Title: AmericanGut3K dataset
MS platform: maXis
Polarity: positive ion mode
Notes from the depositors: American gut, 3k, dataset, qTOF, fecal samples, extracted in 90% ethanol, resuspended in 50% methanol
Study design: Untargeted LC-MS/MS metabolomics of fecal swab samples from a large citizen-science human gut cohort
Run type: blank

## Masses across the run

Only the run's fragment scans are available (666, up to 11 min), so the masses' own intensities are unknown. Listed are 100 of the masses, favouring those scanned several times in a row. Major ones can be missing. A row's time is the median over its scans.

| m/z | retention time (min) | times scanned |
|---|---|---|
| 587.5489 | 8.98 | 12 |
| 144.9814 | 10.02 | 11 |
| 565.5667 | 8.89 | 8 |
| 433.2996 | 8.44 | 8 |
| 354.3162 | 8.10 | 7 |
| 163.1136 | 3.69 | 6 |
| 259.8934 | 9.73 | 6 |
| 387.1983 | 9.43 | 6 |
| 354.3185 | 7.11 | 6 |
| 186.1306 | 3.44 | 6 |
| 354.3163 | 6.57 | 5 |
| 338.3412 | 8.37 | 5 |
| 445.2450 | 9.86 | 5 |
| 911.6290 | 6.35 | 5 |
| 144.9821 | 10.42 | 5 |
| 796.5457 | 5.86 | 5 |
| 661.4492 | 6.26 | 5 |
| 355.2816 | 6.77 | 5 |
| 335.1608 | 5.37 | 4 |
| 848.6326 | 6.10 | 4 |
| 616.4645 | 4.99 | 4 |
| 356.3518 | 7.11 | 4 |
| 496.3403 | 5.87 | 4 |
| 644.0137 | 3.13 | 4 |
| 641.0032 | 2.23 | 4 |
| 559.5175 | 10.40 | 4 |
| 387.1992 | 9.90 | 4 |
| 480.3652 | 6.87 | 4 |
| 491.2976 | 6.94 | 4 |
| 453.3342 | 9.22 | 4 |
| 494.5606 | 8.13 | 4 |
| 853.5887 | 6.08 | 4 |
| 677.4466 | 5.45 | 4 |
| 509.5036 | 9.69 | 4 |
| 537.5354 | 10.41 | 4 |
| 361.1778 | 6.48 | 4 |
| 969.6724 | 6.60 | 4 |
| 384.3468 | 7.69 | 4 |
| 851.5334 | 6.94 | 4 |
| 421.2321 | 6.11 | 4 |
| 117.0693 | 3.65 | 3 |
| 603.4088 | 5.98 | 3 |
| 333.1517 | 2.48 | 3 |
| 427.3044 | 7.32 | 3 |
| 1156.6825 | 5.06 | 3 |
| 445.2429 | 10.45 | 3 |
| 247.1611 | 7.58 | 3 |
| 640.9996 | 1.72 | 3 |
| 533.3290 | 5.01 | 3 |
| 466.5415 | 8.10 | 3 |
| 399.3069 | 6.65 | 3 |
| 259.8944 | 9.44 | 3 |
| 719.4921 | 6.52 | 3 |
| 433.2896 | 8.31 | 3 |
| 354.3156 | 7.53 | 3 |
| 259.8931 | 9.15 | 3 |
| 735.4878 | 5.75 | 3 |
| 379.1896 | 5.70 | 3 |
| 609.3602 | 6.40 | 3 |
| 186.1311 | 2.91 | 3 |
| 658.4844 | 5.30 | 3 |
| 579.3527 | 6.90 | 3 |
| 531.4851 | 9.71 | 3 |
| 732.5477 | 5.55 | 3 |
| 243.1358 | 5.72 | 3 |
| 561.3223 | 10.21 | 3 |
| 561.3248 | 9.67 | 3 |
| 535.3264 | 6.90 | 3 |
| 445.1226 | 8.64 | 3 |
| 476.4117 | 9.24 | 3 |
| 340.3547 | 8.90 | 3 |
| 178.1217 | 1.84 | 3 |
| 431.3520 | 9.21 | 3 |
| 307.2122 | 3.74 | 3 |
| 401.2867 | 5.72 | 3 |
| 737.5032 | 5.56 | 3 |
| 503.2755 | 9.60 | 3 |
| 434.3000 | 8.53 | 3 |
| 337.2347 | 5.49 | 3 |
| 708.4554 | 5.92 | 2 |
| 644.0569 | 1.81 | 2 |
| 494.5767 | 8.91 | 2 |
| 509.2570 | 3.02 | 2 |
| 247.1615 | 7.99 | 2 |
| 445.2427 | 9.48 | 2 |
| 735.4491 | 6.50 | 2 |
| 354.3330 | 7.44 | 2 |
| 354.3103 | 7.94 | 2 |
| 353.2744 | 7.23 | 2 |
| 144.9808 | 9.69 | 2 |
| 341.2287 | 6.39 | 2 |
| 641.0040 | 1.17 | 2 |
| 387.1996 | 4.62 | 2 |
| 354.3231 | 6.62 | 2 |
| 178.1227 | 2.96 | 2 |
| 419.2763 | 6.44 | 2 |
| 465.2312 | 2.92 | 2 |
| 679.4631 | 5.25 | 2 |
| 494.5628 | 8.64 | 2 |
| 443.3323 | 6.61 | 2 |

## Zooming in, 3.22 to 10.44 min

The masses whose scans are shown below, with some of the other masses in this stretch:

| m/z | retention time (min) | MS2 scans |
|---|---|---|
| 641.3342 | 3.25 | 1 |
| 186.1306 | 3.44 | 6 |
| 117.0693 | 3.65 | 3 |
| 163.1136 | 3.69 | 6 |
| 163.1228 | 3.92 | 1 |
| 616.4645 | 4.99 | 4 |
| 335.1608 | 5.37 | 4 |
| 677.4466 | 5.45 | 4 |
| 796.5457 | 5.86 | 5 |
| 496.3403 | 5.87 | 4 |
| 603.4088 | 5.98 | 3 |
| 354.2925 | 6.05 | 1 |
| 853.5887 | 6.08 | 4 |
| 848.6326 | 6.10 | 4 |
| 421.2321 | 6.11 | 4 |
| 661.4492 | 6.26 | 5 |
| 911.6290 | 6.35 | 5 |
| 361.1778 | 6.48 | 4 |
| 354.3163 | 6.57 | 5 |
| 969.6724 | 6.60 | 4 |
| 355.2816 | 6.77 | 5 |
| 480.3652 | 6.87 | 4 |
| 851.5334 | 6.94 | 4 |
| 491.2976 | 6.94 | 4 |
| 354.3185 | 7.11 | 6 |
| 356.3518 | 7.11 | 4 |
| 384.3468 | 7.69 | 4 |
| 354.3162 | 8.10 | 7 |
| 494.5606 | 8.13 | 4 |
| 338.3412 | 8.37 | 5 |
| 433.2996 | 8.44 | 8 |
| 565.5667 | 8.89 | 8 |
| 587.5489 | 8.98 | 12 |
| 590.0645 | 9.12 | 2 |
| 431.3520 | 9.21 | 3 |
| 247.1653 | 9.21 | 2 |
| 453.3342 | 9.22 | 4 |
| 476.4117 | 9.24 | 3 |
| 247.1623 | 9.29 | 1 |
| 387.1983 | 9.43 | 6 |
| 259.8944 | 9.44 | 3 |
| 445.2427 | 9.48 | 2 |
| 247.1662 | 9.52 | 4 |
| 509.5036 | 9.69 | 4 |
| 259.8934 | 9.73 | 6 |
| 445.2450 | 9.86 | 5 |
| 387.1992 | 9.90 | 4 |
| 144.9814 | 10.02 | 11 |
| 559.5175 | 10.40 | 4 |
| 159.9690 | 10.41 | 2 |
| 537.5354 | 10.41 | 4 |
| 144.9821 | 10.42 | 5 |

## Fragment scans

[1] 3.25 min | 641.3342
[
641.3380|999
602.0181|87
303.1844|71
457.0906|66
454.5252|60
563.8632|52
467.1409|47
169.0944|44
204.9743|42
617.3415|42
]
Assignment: Tentative composition C27H54NaO15+. This ion alone may not settle the call.

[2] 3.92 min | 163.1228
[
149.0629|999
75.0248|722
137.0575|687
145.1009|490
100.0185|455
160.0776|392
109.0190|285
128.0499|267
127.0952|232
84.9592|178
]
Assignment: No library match. No formula scored well.

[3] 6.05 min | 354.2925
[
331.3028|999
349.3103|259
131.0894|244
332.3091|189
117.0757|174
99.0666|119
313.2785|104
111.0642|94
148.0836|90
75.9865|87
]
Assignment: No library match. No formula scored well.

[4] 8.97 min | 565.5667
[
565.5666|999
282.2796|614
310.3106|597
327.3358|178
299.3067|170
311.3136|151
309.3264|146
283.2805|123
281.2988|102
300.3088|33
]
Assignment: [M+H]+ of C36H72N2O2; probably N-[2-(hexadecanoylamino)ethyl]octadecanamide, CCCCCCCCCCCCCCCCCC(=O)NCCNC(=O)CCCCCCCCCCCCCCC or a near isomer. Estimated probability 0.73. Likely class: Fatty Acyls.
Fragment ions: m/z 282.2796 C18H36NO+; m/z 299.3067 C18H39N2O+; m/z 309.3264 C20H41N2+; m/z 310.3106 C20H40NO+; m/z 327.3358 C20H43N2O+; m/z 565.5666 C36H73N2O2+ precursor

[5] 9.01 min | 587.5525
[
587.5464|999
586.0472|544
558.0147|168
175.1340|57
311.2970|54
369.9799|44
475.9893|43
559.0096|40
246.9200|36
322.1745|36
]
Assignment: Tentative composition C36H72N2NaO2+. This ion alone may not settle the call.

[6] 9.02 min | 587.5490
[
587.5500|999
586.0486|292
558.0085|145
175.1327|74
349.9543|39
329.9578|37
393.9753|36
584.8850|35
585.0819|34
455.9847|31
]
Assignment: Tentative composition C36H72N2NaO2+. This ion alone may not settle the call.

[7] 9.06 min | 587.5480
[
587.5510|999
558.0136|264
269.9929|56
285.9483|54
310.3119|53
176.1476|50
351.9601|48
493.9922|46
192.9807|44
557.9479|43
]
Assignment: Tentative composition C36H72N2NaO2+. This ion alone may not settle the call.

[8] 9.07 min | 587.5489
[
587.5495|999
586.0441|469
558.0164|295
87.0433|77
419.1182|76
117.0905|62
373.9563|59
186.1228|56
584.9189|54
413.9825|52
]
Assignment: Tentative composition C36H72N2NaO2+. This ion alone may not settle the call.

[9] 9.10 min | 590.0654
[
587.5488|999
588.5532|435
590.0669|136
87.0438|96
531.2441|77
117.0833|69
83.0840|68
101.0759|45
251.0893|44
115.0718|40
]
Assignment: Likely inorganic or metal-containing ion. This scan alone may not settle the call. Estimated probability 0.78.

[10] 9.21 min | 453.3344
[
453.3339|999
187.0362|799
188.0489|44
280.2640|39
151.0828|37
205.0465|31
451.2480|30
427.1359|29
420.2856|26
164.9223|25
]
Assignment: Ion formula C30H45O3+; adduct and structure open. This scan alone may not settle the call.

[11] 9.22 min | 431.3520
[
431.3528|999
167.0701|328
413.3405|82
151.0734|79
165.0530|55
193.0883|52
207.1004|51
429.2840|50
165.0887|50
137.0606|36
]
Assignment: Ion formula C28H47O3+; adduct and structure open. Estimated probability 0.95. Likely class: Prenol lipids. This scan alone may not settle the call.
Fragment ions: m/z 167.0701 C9H11O3+; m/z 207.1004 C12H15O3+; m/z 413.3405 C28H45O2+ loss of H2O; m/z 431.3528 C28H47O3+ precursor

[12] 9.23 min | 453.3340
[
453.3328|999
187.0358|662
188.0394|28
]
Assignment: Ion formula C30H45O3+; adduct and structure open. This scan alone may not settle the call.

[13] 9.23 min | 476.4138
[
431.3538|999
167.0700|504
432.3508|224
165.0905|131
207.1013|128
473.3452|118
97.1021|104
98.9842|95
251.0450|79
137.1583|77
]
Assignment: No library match. Formula candidates: C27H58NO3S+, score 0.14. Losses from the precursor: C2H7N to 431.3538.

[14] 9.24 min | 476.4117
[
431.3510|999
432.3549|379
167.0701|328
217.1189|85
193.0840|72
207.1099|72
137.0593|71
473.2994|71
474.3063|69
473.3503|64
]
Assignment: Tentative composition C30H54NO3+. This scan alone may not settle the call. Estimated probability 0.79.
Fragment ions: m/z 137.0593 C8H9O2+; m/z 167.0701 C9H11O3+; m/z 431.3510 C28H47O3+ loss of C2H7N

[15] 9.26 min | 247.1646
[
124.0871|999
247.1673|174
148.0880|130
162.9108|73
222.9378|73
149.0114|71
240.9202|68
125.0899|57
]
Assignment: Tentative composition C12H19N6+. This scan alone may not settle the call. Estimated probability 0.80.
Fragment ions: m/z 124.0871 C6H10N3+; m/z 247.1673 C12H19N6+ precursor

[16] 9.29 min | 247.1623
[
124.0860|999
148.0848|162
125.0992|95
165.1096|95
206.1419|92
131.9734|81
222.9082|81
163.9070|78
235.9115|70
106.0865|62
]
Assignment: The ion at 124.0860 would be the monomer if this is a proton-bound dimer. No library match. No formula scored well. Small ions: 124.0860 C6H10N3+, 106.0865 C4H12NO2+.

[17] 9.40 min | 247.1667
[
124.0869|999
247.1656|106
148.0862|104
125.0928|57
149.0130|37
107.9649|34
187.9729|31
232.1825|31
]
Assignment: Tentative composition C12H19N6+. This scan alone may not settle the call. Estimated probability 0.90.
Fragment ions: m/z 124.0869 C6H10N3+; m/z 148.0862 C8H10N3+ loss of C4H9N3; m/z 247.1656 C12H19N6+ precursor

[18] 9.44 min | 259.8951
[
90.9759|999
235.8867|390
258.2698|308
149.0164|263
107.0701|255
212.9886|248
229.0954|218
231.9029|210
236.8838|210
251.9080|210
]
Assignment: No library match. No formula scored well.

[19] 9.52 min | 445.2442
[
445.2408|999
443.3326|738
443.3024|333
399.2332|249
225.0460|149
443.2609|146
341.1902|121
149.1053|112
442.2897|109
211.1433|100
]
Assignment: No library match. No formula scored well.

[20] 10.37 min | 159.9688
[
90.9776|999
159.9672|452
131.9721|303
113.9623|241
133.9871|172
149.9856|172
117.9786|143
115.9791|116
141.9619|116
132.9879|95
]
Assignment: Likely inorganic or metal-containing ion. This scan alone may not settle the call. Estimated probability 0.70.

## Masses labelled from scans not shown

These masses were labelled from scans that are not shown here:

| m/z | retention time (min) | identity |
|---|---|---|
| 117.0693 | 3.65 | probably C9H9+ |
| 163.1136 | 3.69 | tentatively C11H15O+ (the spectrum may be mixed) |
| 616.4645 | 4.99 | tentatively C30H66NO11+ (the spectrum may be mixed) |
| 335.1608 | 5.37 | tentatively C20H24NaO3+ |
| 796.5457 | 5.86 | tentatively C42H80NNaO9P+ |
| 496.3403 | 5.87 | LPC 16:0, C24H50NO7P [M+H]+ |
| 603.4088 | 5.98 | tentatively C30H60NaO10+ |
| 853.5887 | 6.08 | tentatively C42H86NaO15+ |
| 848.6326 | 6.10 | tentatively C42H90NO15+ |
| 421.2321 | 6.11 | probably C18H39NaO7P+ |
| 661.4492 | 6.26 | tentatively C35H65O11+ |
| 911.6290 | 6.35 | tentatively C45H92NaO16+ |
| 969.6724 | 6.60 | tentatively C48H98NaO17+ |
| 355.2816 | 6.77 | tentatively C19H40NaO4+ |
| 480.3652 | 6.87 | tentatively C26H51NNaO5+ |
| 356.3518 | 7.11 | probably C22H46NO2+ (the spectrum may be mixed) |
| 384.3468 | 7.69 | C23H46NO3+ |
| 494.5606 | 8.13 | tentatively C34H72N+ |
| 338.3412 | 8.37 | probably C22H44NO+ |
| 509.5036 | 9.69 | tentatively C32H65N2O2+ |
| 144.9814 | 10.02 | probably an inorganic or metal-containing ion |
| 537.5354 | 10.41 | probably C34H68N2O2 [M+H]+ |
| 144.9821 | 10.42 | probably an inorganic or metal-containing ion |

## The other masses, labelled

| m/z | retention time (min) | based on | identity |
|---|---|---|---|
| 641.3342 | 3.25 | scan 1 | tentatively C27H54NaO15+, in a PEG-type series, so probably a contaminant |
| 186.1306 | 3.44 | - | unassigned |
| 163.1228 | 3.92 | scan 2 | unassigned |
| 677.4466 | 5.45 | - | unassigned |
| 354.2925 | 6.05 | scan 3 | unassigned |
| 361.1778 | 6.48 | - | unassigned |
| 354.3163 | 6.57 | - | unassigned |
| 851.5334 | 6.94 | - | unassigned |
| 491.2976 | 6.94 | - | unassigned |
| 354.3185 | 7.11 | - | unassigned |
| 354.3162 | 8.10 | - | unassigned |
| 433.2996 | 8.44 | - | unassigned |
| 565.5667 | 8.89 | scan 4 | likely N-[2-(hexadecanoylamino)ethyl]octadecanamide or an isomer, C36H72N2O2 [M+H]+, usually a lab contaminant |
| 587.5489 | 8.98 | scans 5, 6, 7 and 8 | tentatively C36H72N2NaO2+ |
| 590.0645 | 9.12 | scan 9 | probably an inorganic or metal-containing ion |
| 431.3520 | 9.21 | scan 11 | probably C28H47O3+ |
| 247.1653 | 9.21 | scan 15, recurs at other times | tentatively C12H19N6+ (perhaps background, or a peak's tail) |
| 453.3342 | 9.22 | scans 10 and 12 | probably C30H45O3+ |
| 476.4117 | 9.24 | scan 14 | tentatively C30H54NO3+ |
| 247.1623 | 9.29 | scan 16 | unassigned |
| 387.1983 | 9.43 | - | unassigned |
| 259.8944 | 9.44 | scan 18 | unassigned |
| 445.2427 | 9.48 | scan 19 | unassigned |
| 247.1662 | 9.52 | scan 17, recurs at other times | tentatively C12H19N6+ (perhaps background, or a peak's tail) |
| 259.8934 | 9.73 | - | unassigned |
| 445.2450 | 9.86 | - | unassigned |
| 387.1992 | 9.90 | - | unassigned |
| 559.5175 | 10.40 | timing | probably [M+Na]+ of the molecule that gives 537.5354 (C34H68N2O2) |
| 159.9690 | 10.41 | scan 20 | probably an inorganic or metal-containing ion |

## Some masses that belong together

- At 10.41 min, 2 masses probably come from one molecule, C34H68N2O2: 537.5354 [M+H]+ and 559.5175 [M+Na]+.